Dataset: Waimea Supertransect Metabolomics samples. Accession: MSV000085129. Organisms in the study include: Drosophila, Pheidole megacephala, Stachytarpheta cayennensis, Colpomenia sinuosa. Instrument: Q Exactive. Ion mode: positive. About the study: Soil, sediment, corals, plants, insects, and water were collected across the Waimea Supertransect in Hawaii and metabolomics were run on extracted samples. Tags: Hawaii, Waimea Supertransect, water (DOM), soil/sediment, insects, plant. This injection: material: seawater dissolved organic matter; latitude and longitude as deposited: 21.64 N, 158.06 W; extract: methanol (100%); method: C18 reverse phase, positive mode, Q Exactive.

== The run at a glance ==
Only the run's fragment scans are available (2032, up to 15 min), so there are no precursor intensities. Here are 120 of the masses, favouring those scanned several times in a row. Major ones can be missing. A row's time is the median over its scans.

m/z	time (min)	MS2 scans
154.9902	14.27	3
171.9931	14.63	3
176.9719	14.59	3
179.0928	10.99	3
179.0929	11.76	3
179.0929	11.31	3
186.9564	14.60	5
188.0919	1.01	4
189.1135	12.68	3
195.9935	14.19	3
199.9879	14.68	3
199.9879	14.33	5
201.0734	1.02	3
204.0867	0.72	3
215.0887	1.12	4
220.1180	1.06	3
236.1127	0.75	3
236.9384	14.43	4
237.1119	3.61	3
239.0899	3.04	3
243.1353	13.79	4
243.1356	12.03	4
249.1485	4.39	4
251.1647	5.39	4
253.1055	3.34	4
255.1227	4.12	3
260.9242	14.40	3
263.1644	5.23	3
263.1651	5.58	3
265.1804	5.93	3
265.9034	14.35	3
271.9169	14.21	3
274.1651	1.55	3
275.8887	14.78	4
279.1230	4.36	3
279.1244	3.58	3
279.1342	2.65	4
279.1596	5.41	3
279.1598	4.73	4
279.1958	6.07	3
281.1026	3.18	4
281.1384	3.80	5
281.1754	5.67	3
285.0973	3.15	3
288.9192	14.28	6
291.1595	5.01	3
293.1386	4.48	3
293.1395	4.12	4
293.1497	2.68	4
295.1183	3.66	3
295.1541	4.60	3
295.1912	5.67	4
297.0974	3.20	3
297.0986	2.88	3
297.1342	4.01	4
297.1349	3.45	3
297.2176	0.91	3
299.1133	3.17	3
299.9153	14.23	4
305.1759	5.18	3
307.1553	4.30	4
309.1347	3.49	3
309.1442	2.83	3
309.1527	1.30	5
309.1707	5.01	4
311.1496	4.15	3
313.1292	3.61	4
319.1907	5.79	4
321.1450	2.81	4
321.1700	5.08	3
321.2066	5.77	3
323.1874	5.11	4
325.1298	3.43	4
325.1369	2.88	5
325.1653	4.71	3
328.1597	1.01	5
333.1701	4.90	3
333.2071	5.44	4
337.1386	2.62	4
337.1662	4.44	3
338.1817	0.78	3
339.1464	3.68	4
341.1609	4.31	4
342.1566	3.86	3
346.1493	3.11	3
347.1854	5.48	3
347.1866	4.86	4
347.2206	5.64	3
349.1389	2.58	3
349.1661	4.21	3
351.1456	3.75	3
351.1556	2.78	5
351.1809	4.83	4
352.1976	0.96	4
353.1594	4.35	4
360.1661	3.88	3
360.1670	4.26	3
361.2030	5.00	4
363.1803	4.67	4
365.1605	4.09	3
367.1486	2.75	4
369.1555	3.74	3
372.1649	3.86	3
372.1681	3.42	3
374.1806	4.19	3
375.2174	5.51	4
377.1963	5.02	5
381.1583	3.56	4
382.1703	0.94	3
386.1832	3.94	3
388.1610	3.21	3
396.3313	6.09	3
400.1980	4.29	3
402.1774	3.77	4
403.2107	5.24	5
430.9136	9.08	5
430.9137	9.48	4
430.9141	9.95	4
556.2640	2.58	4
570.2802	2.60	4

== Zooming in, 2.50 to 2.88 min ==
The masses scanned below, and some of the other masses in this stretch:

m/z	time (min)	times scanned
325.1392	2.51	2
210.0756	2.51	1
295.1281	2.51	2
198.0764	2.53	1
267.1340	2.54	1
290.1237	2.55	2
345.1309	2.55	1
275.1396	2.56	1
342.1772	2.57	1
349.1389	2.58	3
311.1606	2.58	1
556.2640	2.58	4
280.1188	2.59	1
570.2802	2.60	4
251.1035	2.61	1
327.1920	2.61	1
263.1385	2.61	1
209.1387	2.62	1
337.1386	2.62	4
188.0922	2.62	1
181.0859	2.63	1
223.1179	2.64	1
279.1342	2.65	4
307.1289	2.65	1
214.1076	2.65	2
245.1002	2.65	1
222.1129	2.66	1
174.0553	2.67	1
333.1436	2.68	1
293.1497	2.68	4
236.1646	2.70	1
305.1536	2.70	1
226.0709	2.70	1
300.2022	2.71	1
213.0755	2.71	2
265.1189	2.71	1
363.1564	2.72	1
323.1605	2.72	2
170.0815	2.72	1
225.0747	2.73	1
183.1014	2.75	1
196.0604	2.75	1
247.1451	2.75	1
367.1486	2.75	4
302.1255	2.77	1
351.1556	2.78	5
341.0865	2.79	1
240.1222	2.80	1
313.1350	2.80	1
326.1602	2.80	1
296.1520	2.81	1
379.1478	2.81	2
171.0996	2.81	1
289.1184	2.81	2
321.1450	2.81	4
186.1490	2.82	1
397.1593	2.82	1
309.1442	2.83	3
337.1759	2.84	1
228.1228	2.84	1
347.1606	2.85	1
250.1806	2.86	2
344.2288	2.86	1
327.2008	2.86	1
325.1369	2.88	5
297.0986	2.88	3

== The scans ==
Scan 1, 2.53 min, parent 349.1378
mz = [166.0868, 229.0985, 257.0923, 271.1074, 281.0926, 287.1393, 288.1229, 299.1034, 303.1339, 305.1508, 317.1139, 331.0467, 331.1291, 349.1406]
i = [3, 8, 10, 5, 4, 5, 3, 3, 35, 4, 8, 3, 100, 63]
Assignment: Likely formula C17H20N2O6 ([M+H]+, ion C17H21N2O6+). Estimated probability 0.90.
Peaks: 229.0985 C13H13N2O2+; 257.0923 C14H13N2O3+; 281.0926 C16H13N2O3+; 287.1393 C16H19N2O3+; 303.1339 C16H19N2O4+; 317.1139 C16H17N2O5+; 331.1291 C17H19N2O5+; 349.1406 C17H21N2O6+ (precursor)

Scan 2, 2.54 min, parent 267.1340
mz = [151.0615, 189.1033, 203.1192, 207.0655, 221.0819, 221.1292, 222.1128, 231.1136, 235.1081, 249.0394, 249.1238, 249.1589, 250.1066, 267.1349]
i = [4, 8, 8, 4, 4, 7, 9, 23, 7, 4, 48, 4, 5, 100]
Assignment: Likely formula C13H18N2O4 ([M+H]+, ion C13H19N2O4+). Estimated probability 0.78.
Peaks: 189.1033 C11H13N2O+; 203.1192 C12H15N2O+; 207.0655 C11H11O4+; 221.0819 C12H13O4+; 221.1292 C12H17N2O2+; 222.1128 C12H16NO3+; 231.1136 C13H15N2O2+; 235.1081 C12H15N2O3+; 249.1238 C13H17N2O3+; 267.1349 C13H19N2O4+ (precursor)
Chance of each structure for C13H18N2O4 [M+H]+: 2-(4-aminobutanoylamino)-3-(4-hydroxyphenyl)propanoic acid, NCCCC(=O)NC(Cc1ccc(O)cc1)C(=O)O (6%); CC(CC(N)=O)NC(Cc1ccc(O)cc1)C(=O)O (5%); O=C(O)CCCCCCC(=O)Nc1ncccc1O (in silico) (5%); something else (84%)

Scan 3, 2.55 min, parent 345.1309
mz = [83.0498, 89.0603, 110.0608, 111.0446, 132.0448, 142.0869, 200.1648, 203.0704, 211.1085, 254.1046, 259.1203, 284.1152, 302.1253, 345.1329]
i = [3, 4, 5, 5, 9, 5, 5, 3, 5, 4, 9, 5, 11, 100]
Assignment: Losses from the precursor: HNCO to 302.1253. Low-mass fragments fit 111.0446 C6H7O2+, 110.0608 C6H8NO+, 89.0603 C4H9O2+, 83.0498 C5H7O+. Often a marker: 89.0603 (polyethylene glycol unit); isomers are possible.

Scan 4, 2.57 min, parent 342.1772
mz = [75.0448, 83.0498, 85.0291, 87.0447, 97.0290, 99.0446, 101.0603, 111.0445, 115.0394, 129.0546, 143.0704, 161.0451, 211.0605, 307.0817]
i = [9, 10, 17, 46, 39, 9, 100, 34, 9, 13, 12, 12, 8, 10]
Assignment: Likely formula C13H24O9 ([M+NH4]+, ion C13H28NO9+). Estimated probability 0.84.
Peaks: 75.0448 C3H7O2+; 83.0498 C5H7O+; 85.0291 C4H5O2+; 87.0447 C4H7O2+; 97.0290 C5H5O2+; 99.0446 C5H7O2+; 101.0603 C5H9O2+; 111.0445 C6H7O2+; 115.0394 C5H7O3+; 129.0546 C6H9O3+; 143.0704 C7H11O3+; 161.0451 C6H9O5+; 211.0605 C10H11O5+

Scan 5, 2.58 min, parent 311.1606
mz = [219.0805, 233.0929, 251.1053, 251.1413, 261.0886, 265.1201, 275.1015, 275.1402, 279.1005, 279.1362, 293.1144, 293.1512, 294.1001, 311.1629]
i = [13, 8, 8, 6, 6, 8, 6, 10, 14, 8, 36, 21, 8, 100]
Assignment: Ion formula C15H23N2O5+; adduct and structure open. This ion alone may not settle the call.

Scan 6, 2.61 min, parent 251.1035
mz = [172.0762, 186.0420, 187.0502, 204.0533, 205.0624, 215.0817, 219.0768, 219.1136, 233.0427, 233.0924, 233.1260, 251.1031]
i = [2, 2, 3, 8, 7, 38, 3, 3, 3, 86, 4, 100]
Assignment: Likely formula C12H14N2O4 ([M+H]+, ion C12H15N2O4+). Estimated probability 0.77.
Peaks: 205.0624 C10H9N2O3+; 215.0817 C12H11N2O2+; 233.0924 C12H13N2O3+; 251.1031 C12H15N2O4+ (precursor)

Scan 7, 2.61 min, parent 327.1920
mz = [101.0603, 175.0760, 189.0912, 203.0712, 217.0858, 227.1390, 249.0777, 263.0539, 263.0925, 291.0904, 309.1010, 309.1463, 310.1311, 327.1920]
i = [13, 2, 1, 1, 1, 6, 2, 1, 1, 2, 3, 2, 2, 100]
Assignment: Low-mass fragments fit 101.0603 C5H9O2+. Formula candidates: C16H27N2O5+, score 0.17.

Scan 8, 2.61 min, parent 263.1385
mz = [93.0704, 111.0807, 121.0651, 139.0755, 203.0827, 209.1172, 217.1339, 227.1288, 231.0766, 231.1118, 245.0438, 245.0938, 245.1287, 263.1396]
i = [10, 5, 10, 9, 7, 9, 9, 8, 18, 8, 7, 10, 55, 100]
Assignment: Likely formula C14H18N2O3 ([M+H]+, ion C14H19N2O3+). Estimated probability 0.71.
Peaks: 93.0704 C7H9+; 111.0807 C7H11O+; 121.0651 C8H9O+; 139.0755 C8H11O2+; 203.0827 C11H11N2O2+; 209.1172 C12H17O3+; 217.1339 C13H17N2O+; 245.1287 C14H17N2O2+; 263.1396 C14H19N2O3+ (precursor)

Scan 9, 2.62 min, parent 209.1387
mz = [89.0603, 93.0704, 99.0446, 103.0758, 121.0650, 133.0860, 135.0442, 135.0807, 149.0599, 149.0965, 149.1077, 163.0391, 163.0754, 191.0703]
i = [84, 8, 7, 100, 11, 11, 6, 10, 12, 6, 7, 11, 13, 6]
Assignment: [M+H]+ of C9H20O5; a weak lead is COCCOCCOCCOCCO or something close to it. Estimated probability 0.52.
Peaks: 89.0603 C4H9O2+; 93.0704 C7H9+; 99.0446 C5H7O2+; 103.0758 C5H11O2+; 121.0650 C8H9O+; 133.0860 C6H13O3+
Chance of each structure for C9H20O5 [M+H]+: COCCOCCOCCOCCO (42%); something else (58%)

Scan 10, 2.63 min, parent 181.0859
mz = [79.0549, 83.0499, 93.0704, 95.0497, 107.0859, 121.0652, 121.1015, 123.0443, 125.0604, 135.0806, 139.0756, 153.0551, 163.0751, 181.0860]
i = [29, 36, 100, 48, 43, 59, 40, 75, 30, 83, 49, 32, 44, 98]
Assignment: Ion formula C10H13O3+; adduct and structure open. This scan alone may not settle the call. Estimated probability 0.98.
Peaks: 79.0549 C6H7+; 83.0499 C5H7O+; 93.0704 C7H9+; 95.0497 C6H7O+; 107.0859 C8H11+; 121.0652 C8H9O+; 123.0443 C7H7O2+; 125.0604 C7H9O2+; 135.0806 C9H11O+; 139.0756 C8H11O2+; 153.0551 C8H9O3+; 181.0860 C10H13O3+ (precursor)

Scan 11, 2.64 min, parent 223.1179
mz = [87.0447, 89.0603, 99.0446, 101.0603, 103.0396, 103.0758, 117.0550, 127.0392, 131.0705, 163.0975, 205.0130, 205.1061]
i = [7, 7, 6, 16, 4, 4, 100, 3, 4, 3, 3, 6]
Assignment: Likely formula C9H18O6 ([M+H]+, ion C9H19O6+). Estimated probability 0.95.
Peaks: 87.0447 C4H7O2+; 89.0603 C4H9O2+; 99.0446 C5H7O2+; 101.0603 C5H9O2+; 117.0550 C5H9O3+
Chance of each structure for C9H18O6 [M+H]+: methyl 2-[2-[2-(2-hydroxyethoxy)ethoxy]ethoxy]acetate, COC(=O)COCCOCCOCCO (22%); 2-[2-(2-hydroxyethoxy)ethoxy]ethyl 2-methoxyacetate, COCC(=O)OCCOCCOCCO (12%); something else (66%)

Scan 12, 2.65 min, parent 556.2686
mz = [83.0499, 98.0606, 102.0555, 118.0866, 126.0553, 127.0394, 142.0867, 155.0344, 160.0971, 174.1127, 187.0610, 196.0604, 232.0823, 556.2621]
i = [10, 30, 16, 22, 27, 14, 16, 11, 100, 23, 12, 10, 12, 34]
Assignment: Low-mass fragments fit 118.0866 C5H12NO2+, 102.0555 C4H8NO2+, 98.0606 C5H8NO+, 83.0499 C5H7O+. Formula candidates: C26H42N3O8S+, score 0.09.

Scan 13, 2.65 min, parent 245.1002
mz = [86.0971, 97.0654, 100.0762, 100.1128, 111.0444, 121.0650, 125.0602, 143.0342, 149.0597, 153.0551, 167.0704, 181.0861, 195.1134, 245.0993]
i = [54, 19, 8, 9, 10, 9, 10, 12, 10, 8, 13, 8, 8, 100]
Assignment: Comes out with scan 11, and the two masses fit one molecule, C9H18O6, as [M+H]+ there and [M+Na]+ here. From this scan alone: Losses from the precursor: CH2O2 + H2O to 181.0861. Low-mass fragments fit 100.0762 C5H10NO+, 86.0971 C5H12N+. Often a marker: 86.0971 (leucine or isoleucine immonium); isomers are possible.

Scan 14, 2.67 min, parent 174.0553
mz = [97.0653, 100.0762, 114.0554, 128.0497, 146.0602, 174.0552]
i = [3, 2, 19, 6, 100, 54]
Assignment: Likely formula C10H7NO2 ([M+H]+, ion C10H8NO2+). Estimated probability 0.99.
Peaks: 128.0497 C9H6N+; 146.0602 C9H8NO+; 174.0552 C10H8NO2+ (precursor)
Chance of each structure: 2-quinolinecarboxylic acid, O=C(O)c1ccc2ccccc2n1 as [M+H]+ (26%); (2-oxo-2,3-dihydro-1H-indol-3-yl)acetic acid, O=C(O)CC1C(O)=Nc2ccccc21 as [M+H-H2O]+ (7%); something else (67%)

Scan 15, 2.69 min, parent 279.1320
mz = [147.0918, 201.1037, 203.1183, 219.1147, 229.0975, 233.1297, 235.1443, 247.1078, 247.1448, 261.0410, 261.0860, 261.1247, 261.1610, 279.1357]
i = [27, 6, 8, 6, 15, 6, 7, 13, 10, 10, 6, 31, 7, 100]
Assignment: Likely formula C14H18N2O4 ([M+H]+, ion C14H19N2O4+). Estimated probability 0.78.
Peaks: 147.0918 C9H11N2+; 201.1037 C12H13N2O+; 203.1183 C12H15N2O+; 219.1147 C12H15N2O2+; 229.0975 C13H13N2O2+; 233.1297 C13H17N2O2+; 235.1443 C13H19N2O2+; 247.1078 C13H15N2O3+; 261.1247 C14H17N2O3+; 279.1357 C14H19N2O4+ (precursor)

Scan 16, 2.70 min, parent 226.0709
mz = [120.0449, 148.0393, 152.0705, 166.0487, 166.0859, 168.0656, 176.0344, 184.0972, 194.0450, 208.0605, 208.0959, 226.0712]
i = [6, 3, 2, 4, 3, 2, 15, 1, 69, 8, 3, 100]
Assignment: Likely formula C10H11NO5 ([M+H]+, ion C10H12NO5+). Estimated probability 0.96.
Peaks: 120.0449 C7H6NO+; 148.0393 C8H6NO2+; 176.0344 C9H6NO3+; 194.0450 C9H8NO4+; 208.0605 C10H10NO4+; 226.0712 C10H12NO5+ (precursor)

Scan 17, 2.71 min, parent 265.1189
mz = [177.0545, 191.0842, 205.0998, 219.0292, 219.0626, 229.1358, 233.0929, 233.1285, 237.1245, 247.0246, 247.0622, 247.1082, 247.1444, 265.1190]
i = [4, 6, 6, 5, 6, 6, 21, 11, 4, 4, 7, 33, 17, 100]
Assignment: Tentative composition C13H17N2O4+. Estimated probability 0.89.
Peaks: 177.0545 C10H9O3+; 233.0929 C12H13N2O3+; 237.1245 C12H17N2O3+; 247.1082 C13H15N2O3+; 265.1190 C13H17N2O4+ (precursor)

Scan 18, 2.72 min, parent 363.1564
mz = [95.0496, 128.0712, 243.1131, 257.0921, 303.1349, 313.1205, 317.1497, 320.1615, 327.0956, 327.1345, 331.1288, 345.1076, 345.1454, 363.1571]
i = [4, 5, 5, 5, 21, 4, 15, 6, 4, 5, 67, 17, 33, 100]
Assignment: Likely formula C18H22N2O6 ([M+H]+, ion C18H23N2O6+). This scan alone may not settle the call. Estimated probability 0.83.
Peaks: 95.0496 C6H7O+; 128.0712 C6H10NO2+; 243.1131 C14H15N2O2+; 257.0921 C14H13N2O3+; 303.1349 C16H19N2O4+; 313.1205 C17H17N2O4+; 317.1497 C17H21N2O4+; 327.1345 C18H19N2O4+; 331.1288 C17H19N2O5+; 345.1454 C18H21N2O5+; 363.1571 C18H23N2O6+ (precursor)

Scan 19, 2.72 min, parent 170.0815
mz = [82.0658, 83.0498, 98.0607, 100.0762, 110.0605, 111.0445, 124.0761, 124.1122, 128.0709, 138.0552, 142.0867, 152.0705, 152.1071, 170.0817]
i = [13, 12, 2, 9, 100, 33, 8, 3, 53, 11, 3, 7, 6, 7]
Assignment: Ion formula C8H12NO3+; adduct and structure open. Estimated probability 0.99.
Peaks: 82.0658 C5H8N+; 83.0498 C5H7O+; 100.0762 C5H10NO+; 110.0605 C6H8NO+; 111.0445 C6H7O2+; 124.0761 C7H10NO+; 128.0709 C6H10NO2+; 138.0552 C7H8NO2+; 152.0705 C8H10NO2+; 170.0817 C8H12NO3+ (precursor)

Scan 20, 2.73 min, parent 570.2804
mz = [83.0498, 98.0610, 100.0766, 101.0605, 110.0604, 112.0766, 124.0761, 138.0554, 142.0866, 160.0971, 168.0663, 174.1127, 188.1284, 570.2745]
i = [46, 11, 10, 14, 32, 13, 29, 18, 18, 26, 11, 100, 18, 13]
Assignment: Low-mass fragments fit 112.0766 C6H10NO+, 101.0605 C5H9O2+, 100.0766 C5H10NO+, 98.0610 C5H8NO+, 83.0498 C5H7O+.

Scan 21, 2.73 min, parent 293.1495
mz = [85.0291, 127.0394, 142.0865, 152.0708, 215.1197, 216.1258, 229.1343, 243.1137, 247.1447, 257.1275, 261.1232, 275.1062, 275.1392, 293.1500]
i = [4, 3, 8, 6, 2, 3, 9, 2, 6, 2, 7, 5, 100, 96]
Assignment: Ion formula C15H21N2O4+; adduct and structure open. Estimated probability 0.98.
Peaks: 142.0865 C7H12NO2+; 152.0708 C8H10NO2+; 229.1343 C14H17N2O+; 247.1447 C14H19N2O2+; 261.1232 C14H17N2O3+; 275.1392 C15H19N2O3+; 293.1500 C15H21N2O4+ (precursor)

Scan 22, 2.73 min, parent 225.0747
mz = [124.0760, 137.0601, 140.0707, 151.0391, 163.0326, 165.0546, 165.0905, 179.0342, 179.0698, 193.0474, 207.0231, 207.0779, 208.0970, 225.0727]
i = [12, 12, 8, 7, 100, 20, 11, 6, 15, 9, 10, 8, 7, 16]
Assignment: Likely formula C11H12O5 ([M+H]+, ion C11H13O5+). Much of the strong signal is not assigned to this ion.

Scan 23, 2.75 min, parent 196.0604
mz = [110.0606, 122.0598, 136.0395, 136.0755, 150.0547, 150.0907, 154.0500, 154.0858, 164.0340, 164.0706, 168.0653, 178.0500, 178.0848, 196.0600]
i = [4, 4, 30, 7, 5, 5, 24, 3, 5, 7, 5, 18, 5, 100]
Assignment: Likely formula C9H9NO4 ([M+H]+, ion C9H10NO4+). Estimated probability 0.95.
Peaks: 110.0606 C6H8NO+; 122.0598 C7H8NO+; 136.0395 C7H6NO2+; 150.0547 C8H8NO2+; 154.0500 C7H8NO3+; 164.0340 C8H6NO3+; 178.0500 C9H8NO3+; 196.0600 C9H10NO4+ (precursor)

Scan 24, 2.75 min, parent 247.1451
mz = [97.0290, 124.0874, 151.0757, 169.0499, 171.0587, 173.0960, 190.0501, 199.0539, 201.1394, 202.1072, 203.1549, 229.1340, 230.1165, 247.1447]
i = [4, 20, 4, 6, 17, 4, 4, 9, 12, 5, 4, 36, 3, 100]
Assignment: Tentative composition C14H19N2O2+. This scan alone may not settle the call. Estimated probability 0.79.
Peaks: 97.0290 C5H5O2+; 151.0757 C9H11O2+; 173.0960 C12H13O+; 201.1394 C13H17N2+; 203.1549 C13H19N2+; 229.1340 C14H17N2O+; 247.1447 C14H19N2O2+ (precursor)

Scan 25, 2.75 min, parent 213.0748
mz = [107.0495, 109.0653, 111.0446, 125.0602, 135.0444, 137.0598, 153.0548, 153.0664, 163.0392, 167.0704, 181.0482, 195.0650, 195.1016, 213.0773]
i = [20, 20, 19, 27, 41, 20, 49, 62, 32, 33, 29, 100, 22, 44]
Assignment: Tentative composition C10H13O5+. Estimated probability 0.57.
Peaks: 107.0495 C7H7O+; 109.0653 C7H9O+; 111.0446 C6H7O2+; 125.0602 C7H9O2+; 135.0444 C8H7O2+; 137.0598 C8H9O2+; 153.0548 C8H9O3+; 163.0392 C9H7O3+; 167.0704 C9H11O3+; 195.0650 C10H11O4+; 213.0773 C10H13O5+ (precursor)

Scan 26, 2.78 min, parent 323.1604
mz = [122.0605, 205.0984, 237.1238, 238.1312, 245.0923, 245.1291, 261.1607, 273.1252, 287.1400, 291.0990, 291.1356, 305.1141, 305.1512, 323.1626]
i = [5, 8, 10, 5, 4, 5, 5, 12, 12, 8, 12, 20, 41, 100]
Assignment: Tentative composition C16H23N2O5+. Estimated probability 0.59.
Peaks: 122.0605 C7H8NO+; 205.0984 C11H13N2O2+; 237.1238 C12H17N2O3+; 238.1312 C12H18N2O3+•; 245.0923 C13H13N2O3+; 245.1291 C14H17N2O2+; 261.1607 C15H21N2O2+; 273.1252 C15H17N2O3+; 287.1400 C16H19N2O3+; 291.1356 C15H19N2O4+; 305.1512 C16H21N2O4+; 323.1626 C16H23N2O5+ (precursor)

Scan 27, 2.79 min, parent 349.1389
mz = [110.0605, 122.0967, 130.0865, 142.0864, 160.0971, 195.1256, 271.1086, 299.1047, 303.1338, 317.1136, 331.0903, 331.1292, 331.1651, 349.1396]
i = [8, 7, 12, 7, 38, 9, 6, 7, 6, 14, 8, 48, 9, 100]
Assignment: Tentative composition C17H21N2O6+. Estimated probability 0.81.
Peaks: 110.0605 C6H8NO+; 122.0967 C8H12N+; 130.0865 C6H12NO2+; 142.0864 C7H12NO2+; 160.0971 C7H14NO3+; 195.1256 C11H17NO2+•; 271.1086 C15H15N2O3+; 299.1047 C16H15N2O4+; 303.1338 C16H19N2O4+; 317.1136 C16H17N2O5+; 331.1292 C17H19N2O5+; 349.1396 C17H21N2O6+ (precursor)

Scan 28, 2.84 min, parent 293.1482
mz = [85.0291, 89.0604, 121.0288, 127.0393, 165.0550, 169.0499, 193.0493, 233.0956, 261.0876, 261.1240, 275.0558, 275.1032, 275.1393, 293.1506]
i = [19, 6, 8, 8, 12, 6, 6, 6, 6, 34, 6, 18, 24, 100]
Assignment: Likely formula C15H20N2O4 ([M+H]+, ion C15H21N2O4+). Estimated probability 0.73.
Peaks: 85.0291 C4H5O2+; 121.0288 C7H5O2+; 127.0393 C6H7O3+; 165.0550 C9H9O3+; 169.0499 C8H9O4+; 261.1240 C14H17N2O3+; 275.1393 C15H19N2O3+; 293.1506 C15H21N2O4+ (precursor)

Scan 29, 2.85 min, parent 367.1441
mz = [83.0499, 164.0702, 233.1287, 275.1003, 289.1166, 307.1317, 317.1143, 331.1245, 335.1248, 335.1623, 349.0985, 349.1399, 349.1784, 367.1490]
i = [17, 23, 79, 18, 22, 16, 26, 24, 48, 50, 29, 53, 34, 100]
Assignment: Tentative composition C21H20FN2O3+. This scan alone may not settle the call.

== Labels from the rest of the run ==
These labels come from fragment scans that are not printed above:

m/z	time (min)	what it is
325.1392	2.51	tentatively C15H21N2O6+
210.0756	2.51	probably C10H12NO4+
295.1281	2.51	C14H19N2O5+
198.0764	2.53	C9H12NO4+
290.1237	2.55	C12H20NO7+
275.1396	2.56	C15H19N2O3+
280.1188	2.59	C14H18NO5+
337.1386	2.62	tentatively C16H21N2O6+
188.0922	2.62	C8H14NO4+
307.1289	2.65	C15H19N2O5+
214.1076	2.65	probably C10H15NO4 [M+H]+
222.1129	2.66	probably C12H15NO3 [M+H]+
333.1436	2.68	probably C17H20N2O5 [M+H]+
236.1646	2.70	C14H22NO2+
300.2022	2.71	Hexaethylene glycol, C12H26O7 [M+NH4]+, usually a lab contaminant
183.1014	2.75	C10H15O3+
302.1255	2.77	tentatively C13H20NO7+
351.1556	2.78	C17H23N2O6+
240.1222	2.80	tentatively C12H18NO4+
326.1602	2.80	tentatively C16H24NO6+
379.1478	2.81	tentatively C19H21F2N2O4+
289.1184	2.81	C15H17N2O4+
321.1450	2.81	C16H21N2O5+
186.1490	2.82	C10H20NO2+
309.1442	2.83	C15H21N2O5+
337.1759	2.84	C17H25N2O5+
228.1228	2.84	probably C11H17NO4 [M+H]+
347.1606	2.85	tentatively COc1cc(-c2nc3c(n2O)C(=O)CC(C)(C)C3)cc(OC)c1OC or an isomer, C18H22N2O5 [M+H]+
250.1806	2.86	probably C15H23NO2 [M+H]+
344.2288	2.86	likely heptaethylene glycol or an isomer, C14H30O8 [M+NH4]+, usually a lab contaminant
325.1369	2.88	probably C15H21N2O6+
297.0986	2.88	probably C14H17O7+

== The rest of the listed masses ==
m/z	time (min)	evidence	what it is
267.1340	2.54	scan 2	probably C13H18N2O4 [M+H]+
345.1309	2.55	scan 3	no label
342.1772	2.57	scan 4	probably C13H24O9 [M+NH4]+
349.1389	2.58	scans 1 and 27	probably C17H20N2O6 [M+H]+
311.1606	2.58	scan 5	probably C15H23N2O5+
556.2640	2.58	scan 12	no label
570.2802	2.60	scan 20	no label
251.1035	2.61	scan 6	probably C12H14N2O4 [M+H]+
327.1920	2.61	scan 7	no label
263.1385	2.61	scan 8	probably C14H18N2O3 [M+H]+
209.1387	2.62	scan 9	tentatively COCCOCCOCCOCCO or an isomer, C9H20O5 [M+H]+, usually a lab contaminant
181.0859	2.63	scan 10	probably C10H13O3+
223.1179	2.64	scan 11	probably C9H18O6 [M+H]+
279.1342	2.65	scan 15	probably C14H18N2O4 [M+H]+
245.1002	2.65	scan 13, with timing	probably [M+Na]+ of the molecule that gives 223.1179 (C9H18O6)
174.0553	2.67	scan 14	probably C10H7NO2 [M+H]+
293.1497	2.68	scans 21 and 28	probably C15H20N2O4 [M+H]+
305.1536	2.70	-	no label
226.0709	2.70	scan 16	probably C10H11NO5 [M+H]+
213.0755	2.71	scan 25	tentatively C10H13O5+
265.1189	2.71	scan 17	tentatively C13H17N2O4+
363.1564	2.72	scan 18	probably C18H22N2O6 [M+H]+
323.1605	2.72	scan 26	tentatively C16H23N2O5+
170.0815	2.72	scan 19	C8H12NO3+
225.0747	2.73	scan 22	probably C11H12O5 [M+H]+ (the spectrum may be mixed)
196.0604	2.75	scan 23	probably C9H9NO4 [M+H]+
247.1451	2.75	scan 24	tentatively C14H19N2O2+
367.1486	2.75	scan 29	tentatively C21H20FN2O3+
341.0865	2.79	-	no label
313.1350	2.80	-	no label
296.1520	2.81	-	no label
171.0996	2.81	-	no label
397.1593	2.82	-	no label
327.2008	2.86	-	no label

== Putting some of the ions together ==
- At 2.64 min, 2 masses probably come from one molecule, C9H18O6: 223.1179 [M+H]+ and 245.1002 [M+Na]+.